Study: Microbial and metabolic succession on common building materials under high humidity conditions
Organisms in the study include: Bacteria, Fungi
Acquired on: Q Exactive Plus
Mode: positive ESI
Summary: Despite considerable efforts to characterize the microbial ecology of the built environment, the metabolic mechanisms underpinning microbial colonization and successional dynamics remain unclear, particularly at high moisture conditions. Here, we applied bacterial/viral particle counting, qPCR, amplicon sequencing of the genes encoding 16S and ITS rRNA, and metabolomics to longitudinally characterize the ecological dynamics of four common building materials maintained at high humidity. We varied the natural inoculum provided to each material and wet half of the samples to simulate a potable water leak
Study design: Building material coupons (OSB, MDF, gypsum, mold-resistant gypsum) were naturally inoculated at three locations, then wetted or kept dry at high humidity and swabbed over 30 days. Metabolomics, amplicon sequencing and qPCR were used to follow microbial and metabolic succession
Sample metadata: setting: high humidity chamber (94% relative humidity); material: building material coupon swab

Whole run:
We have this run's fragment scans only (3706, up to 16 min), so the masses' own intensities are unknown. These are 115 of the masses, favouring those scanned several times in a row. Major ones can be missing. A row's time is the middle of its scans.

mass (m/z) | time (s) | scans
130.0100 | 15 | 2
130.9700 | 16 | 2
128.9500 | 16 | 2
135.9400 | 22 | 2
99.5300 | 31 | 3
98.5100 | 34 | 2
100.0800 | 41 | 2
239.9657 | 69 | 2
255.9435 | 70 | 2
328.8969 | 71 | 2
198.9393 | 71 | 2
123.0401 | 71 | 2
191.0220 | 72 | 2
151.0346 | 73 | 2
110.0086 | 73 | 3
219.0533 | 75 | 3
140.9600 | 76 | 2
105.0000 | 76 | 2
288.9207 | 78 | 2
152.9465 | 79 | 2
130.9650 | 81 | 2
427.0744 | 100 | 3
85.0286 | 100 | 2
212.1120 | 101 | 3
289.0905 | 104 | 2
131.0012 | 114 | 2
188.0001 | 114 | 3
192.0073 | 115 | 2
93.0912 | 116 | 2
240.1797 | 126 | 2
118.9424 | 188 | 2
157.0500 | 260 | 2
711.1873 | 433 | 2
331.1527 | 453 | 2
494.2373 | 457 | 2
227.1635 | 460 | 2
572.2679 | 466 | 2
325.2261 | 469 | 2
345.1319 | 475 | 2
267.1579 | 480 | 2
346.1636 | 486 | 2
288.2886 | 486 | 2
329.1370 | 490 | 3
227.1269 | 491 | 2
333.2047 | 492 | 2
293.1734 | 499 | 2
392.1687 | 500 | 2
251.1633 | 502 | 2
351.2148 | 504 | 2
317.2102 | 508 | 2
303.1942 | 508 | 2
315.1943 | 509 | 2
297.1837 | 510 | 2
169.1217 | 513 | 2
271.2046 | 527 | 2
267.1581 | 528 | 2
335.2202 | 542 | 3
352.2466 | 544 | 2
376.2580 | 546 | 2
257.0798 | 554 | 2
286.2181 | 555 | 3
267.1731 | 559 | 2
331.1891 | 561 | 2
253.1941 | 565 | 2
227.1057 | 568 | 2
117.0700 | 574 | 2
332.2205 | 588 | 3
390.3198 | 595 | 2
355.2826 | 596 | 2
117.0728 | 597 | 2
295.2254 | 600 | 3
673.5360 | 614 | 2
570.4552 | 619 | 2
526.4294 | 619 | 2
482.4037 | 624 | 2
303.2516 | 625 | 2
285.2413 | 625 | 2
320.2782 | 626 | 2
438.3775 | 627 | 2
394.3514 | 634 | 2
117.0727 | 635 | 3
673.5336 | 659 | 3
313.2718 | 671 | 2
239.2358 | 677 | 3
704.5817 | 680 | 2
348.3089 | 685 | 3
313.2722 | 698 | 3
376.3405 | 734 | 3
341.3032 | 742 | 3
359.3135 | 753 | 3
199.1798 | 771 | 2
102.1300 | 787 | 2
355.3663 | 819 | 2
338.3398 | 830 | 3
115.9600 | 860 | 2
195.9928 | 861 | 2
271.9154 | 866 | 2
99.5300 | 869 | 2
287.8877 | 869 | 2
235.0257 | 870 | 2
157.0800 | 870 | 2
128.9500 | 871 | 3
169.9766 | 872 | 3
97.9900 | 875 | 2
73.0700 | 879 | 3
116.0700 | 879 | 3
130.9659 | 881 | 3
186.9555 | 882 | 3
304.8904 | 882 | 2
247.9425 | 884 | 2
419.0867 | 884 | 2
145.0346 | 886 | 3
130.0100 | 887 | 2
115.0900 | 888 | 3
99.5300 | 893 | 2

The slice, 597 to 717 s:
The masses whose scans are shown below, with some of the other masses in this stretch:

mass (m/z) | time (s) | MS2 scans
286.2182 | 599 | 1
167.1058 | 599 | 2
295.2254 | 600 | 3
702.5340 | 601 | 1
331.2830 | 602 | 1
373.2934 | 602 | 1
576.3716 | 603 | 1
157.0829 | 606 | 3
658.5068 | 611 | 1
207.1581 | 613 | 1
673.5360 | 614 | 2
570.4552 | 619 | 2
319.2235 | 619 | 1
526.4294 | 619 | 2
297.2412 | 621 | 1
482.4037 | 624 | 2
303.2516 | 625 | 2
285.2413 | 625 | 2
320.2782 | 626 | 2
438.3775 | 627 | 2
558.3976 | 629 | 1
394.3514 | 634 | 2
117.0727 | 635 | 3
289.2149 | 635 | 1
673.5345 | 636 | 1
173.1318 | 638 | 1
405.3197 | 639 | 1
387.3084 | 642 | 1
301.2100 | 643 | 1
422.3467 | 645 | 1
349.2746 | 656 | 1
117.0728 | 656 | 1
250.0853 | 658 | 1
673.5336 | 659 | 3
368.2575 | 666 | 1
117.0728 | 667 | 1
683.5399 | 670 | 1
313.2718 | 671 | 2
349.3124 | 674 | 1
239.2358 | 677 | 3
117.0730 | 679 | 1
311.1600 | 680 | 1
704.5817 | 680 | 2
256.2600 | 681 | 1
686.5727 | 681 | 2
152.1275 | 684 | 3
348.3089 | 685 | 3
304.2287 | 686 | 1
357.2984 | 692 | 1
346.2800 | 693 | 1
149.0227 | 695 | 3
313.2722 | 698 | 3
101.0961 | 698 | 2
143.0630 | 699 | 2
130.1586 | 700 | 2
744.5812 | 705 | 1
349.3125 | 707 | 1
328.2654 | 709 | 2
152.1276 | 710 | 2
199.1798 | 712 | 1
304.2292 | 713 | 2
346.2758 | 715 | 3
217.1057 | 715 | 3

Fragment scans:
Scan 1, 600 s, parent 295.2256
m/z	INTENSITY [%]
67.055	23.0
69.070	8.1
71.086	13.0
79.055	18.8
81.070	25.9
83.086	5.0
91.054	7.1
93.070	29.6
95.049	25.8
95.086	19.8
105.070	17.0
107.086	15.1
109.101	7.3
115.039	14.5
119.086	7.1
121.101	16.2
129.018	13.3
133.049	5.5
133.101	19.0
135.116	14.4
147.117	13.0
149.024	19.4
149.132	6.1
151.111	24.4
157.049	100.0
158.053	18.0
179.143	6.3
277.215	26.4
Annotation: Ion C18H31O3+, likely [M+H]+ of C18H30O3; structure open. Confidence 0.83. Likely class: Fatty Acyls.

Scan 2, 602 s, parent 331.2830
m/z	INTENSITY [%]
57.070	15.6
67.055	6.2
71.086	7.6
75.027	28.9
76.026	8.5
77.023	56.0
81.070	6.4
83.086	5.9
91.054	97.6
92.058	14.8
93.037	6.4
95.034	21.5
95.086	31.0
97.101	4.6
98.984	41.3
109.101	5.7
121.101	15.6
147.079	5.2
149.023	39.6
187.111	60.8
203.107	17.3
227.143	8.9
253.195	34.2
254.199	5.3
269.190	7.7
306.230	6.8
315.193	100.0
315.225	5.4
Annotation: Peaks explained: 91.054 C7H7+, 77.023 C2H5O3+. Ion C19H39O4+, likely [M+H]+ of C19H38O4; structure open. Some main peaks are unassigned, so the spectrum may be mixed.

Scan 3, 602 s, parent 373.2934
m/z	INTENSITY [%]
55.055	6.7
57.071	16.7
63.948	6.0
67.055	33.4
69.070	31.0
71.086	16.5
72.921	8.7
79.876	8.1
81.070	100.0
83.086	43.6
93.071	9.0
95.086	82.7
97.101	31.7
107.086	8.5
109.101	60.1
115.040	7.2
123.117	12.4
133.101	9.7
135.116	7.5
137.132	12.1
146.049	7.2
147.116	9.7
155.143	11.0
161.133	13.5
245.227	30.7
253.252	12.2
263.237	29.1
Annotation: A weak lead: MG 18:1;O, C21H40O5, [M+H]+. Confidence 0.55.

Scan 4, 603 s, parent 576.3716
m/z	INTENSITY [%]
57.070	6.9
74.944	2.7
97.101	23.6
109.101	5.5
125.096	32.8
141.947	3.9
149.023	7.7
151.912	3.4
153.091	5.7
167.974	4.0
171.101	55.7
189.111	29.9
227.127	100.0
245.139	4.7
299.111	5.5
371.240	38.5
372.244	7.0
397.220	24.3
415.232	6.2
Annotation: Assigned ions: 371.240 C20H35O6+, 227.127 C12H19O4+, 189.111 C9H17O4+, 171.101 C9H15O3+, 125.096 C8H13O+, 97.101 C7H13+. Best ion formula, uncertain: C29H54NO10+.

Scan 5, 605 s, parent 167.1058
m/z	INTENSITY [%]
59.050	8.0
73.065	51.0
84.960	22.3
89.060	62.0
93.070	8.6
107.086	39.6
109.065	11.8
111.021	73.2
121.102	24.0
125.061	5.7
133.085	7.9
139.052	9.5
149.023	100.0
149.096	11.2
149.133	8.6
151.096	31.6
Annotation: Assigned ions: 107.086 C8H11+, 73.065 C4H9O+. Ion formula C10H15O2+; adduct and structure open. Some main peaks are unassigned, so the spectrum may be mixed.

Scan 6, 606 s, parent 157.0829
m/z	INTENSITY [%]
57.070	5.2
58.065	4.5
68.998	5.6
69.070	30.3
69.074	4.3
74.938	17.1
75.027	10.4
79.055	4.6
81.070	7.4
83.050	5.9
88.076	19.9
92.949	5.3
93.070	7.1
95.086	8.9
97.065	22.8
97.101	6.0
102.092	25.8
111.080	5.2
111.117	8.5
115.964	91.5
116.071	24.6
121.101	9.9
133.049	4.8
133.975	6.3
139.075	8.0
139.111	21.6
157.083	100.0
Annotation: Ion formula C6H14NaO3+; adduct and structure open. Another ion of the same compound would help confirm this. Some main peaks are unassigned, so the spectrum may be mixed.

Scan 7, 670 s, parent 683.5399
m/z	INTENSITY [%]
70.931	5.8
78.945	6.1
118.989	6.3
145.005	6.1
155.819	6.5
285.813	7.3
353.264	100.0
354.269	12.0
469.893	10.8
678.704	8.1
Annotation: Likely the lipid MG 16:0 (C19H38O4, [2M+Na]+). Another ion of the same compound would help confirm this. Confidence 0.76.

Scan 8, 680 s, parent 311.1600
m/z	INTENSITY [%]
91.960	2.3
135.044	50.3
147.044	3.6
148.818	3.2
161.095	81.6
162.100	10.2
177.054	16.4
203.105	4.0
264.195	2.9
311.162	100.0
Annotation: Tentative formulas, best first: C15H23N2O5+, score 0.17; C18H24NaO3+, score 0.08.

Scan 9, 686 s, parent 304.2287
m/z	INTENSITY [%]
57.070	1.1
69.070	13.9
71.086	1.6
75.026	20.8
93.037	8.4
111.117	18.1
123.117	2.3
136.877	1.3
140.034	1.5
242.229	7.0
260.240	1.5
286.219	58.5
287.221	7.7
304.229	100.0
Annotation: Tentative formulas, best first: C16H34NO2S+, score 0.45. Neutral losses: H2O to 286.219. Small ions: 111.117 C8H15+, 69.070 C5H9+.

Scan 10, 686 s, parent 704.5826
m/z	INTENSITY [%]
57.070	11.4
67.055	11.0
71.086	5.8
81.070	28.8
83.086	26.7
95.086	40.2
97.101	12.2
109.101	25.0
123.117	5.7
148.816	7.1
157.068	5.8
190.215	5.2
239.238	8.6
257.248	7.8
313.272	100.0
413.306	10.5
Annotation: Tentative formulas, best first: C40H82NO6S+, score 0.08. Small ions: 109.101 C8H13+, 97.101 C7H13+, 95.086 C7H11+, 83.086 C6H11+, 81.070 C6H9+.

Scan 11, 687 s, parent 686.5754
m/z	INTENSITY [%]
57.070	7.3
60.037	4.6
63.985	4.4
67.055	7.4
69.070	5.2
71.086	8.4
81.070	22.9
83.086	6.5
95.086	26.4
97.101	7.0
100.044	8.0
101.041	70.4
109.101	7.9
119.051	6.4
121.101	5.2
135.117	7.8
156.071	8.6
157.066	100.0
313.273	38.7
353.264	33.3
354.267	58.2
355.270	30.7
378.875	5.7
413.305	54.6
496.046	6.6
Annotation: Small ions: 135.117 C10H15+, 109.101 C8H13+, 95.086 C7H11+, 81.070 C6H9+, 71.086 C5H11+.

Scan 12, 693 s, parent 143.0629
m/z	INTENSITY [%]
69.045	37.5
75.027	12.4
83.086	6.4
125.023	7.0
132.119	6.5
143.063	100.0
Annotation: Fragments: 83.086 C6H11+, 75.027 C3H7S+, 69.045 C3H5N2+. Best ion formula, uncertain: C6H11N2S+. Confidence 0.53.
Ranked candidates for C6H10N2S [M+H]+: 3-imidazol-1-ylpropane-1-thiol, SCCCn1ccnc1: 13%; 1-imidazol-1-ylpropane-2-thiol, CC(S)Cn1ccnc1: 4%; something else: 83%

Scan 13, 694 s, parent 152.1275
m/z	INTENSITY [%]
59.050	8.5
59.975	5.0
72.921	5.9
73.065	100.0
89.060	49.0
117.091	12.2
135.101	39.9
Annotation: [M+NH4]+ of C6H14O3, probably 2-(2-Ethoxyethoxy)ethanol, CCOCCOCCO. Confidence 0.81. Likely class: Organooxygen compounds.
Ranked candidates for C6H14O3 [M+NH4]+: 2-(2-Ethoxyethoxy)ethanol, CCOCCOCCO: 81%; something else: 19%

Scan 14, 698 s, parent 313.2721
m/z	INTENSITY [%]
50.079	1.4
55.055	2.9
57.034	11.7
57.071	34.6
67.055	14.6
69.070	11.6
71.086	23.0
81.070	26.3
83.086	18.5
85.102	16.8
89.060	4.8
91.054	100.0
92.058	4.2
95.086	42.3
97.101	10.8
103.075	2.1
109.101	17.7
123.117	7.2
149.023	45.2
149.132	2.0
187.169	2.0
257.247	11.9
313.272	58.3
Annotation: A weak lead: MG 16:0, C19H38O4, [M+H-H2O]+. Confidence 0.56.

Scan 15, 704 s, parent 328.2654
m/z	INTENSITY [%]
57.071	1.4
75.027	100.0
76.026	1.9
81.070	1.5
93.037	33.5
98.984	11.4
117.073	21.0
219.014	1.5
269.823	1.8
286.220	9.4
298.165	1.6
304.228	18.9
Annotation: Tentative formulas, best first: C19H38NOS+, score 0.79. The first would be C19H37NOS as [M+H]+.

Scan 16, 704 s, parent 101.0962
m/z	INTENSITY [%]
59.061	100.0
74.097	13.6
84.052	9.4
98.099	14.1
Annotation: Best ion formula, uncertain: C6H13O+. May be an in-source fragment. Some main peaks are unassigned, so the spectrum may be mixed.

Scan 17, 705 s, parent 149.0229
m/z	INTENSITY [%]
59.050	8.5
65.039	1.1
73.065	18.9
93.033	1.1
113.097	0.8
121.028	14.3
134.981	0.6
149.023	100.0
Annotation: Fragments: 121.028 C7H5O2+, 93.033 C6H5O+, 65.039 C5H5+. Ion formula C8H5O3+; adduct and structure open.

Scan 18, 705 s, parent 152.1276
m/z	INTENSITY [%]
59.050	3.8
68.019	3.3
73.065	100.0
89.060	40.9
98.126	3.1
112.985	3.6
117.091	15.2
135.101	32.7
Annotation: [M+NH4]+ of C6H14O3, probably 2-(2-Ethoxyethoxy)ethanol, CCOCCOCCO. Confidence 0.81. Likely class: Organooxygen compounds.
Ranked candidates for C6H14O3 [M+NH4]+: 2-(2-Ethoxyethoxy)ethanol, CCOCCOCCO: 81%; something else: 19%

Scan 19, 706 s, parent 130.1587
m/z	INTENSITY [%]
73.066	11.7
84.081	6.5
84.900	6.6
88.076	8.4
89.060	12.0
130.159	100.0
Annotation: Ion formula C8H20N+; adduct and structure open.

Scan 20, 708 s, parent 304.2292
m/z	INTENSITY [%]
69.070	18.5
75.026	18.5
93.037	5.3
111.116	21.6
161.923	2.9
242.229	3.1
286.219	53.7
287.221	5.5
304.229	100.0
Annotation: Tentative formulas, best first: C16H34NO2S+, score 0.57. The first would be C16H33NO2S as [M+H]+. Neutral losses: H2O to 286.219. Small ions: 111.116 C8H15+, 69.070 C5H9+.

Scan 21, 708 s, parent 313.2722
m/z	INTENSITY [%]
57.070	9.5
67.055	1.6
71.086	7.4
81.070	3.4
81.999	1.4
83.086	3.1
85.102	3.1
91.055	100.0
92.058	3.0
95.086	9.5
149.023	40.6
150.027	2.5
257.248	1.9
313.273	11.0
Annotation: Fragment formulas: 95.086 C7H11+, 91.055 C7H7+, 71.086 C5H11+, 57.070 C4H9+. A weak lead: MG 16:0, C19H38O4, [M+H-H2O]+. Confidence 0.57.

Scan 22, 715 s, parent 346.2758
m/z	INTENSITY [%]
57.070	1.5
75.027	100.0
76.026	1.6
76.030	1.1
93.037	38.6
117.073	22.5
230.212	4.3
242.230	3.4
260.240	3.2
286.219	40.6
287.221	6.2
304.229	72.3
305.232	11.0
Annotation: Tentative formulas, best first: C19H40NO2S+, score 0.27. Neutral losses: C3H6 to 304.229.

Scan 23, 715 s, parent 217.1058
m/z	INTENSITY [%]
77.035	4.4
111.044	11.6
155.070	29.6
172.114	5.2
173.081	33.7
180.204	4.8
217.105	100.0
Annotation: Tentative formulas, best first: C10H17O5+, score 0.62. The first would be C10H16O5 as [M+H]+. Small ions: 155.070 C8H11O3+, 111.044 C6H7O2+.

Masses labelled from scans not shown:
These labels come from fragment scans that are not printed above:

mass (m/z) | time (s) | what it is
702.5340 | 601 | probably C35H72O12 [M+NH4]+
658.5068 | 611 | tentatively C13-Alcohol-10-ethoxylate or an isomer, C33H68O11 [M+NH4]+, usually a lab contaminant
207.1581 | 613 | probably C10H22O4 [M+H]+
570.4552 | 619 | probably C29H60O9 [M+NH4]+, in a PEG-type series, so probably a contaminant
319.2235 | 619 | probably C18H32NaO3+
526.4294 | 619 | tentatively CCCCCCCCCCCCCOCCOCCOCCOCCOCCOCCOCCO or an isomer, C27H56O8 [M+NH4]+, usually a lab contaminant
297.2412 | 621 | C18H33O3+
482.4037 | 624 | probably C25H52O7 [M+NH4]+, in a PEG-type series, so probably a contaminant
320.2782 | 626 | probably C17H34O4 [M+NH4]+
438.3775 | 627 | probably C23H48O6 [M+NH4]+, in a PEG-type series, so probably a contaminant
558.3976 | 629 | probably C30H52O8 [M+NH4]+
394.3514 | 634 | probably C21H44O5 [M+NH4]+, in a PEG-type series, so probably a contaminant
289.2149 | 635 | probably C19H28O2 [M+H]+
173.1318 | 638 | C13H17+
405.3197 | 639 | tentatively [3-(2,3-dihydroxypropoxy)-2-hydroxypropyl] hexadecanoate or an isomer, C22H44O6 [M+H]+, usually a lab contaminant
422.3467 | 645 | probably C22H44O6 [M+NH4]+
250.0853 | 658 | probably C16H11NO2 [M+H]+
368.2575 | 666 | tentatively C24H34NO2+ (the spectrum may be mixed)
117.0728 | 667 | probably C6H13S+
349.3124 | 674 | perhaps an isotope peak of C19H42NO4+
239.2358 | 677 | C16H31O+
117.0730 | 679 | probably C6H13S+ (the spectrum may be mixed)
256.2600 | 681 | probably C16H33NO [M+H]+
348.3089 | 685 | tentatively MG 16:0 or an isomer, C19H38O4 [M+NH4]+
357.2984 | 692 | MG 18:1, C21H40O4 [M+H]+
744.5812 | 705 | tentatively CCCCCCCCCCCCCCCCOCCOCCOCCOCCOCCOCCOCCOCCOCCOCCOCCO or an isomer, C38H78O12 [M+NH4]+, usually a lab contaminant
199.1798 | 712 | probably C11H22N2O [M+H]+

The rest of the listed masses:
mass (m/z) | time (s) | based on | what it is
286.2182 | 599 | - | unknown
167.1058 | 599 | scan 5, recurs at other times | probably C10H15O2+ (the spectrum may be mixed) (perhaps background, or a peak's tail)
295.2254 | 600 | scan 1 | probably C18H30O3 [M+H]+
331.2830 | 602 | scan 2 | probably C19H38O4 [M+H]+ (the spectrum may be mixed)
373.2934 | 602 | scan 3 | tentatively MG 18:1;O, C21H40O5 [M+H]+
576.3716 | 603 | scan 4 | tentatively C29H54NO10+
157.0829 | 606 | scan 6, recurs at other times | probably C6H14NaO3+ (the spectrum may be mixed) (perhaps background, or a peak's tail)
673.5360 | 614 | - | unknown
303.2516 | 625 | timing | probably [M+H]+ of the molecule that gives 320.2782 (C17H34O4)
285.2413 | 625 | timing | probably [M+H-H2O]+ of the molecule that gives 320.2782 (C17H34O4)
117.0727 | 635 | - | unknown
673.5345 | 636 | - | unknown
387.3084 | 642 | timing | probably [M+H-H2O]+ of the molecule that gives 405.3197 (C22H44O6), usually a lab contaminant
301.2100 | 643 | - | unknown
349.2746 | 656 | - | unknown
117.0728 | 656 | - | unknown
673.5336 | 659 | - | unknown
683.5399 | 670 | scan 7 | likely MG 16:0, C19H38O4 [2M+Na]+
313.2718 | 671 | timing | probably [M+H-H2O]+ of the molecule that gives 683.5399 (likely MG 16:0)
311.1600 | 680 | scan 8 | unknown
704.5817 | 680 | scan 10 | unknown
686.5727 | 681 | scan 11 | unknown
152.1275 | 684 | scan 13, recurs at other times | likely 2-(2-Ethoxyethoxy)ethanol, C6H14O3 [M+NH4]+, usually a lab contaminant (perhaps background, or a peak's tail)
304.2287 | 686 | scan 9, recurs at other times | unknown (perhaps background, or a peak's tail)
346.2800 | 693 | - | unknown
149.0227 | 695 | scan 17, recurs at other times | probably C8H5O3+ (perhaps background, or a peak's tail)
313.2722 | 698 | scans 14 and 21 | tentatively MG 16:0, C19H38O4 [M+H-H2O]+
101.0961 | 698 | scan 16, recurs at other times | tentatively C6H13O+ (the spectrum may be mixed) (perhaps background, or a peak's tail)
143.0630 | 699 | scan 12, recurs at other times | tentatively C6H11N2S+ (perhaps background, or a peak's tail)
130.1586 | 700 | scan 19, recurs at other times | probably C8H20N+ (perhaps background, or a peak's tail)
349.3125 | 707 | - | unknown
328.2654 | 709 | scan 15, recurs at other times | unknown (perhaps background, or a peak's tail)
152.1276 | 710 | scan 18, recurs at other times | likely 2-(2-Ethoxyethoxy)ethanol, C6H14O3 [M+NH4]+, usually a lab contaminant (perhaps background, or a peak's tail)
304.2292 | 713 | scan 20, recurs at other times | unknown (perhaps background, or a peak's tail)
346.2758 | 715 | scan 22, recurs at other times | unknown (perhaps background, or a peak's tail)
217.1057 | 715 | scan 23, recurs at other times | unknown (perhaps background, or a peak's tail)

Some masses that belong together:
- At 626 s, 3 masses probably come from one molecule, C17H34O4: 320.2782 [M+NH4]+, 303.2516 [M+H]+ and 285.2413 [M+H-H2O]+.
- At 639 s, 2 masses probably come from one molecule, tentatively [3-(2,3-dihydroxypropoxy)-2-hydroxypropyl] hexadecanoate or an isomer (C22H44O6), usually a lab contaminant: 405.3197 [M+H]+ and 387.3084 [M+H-H2O]+.
- At 670 s, 2 masses probably come from one molecule, likely MG 16:0 (C19H38O4): 683.5399 [2M+Na]+ and 313.2718 [M+H-H2O]+.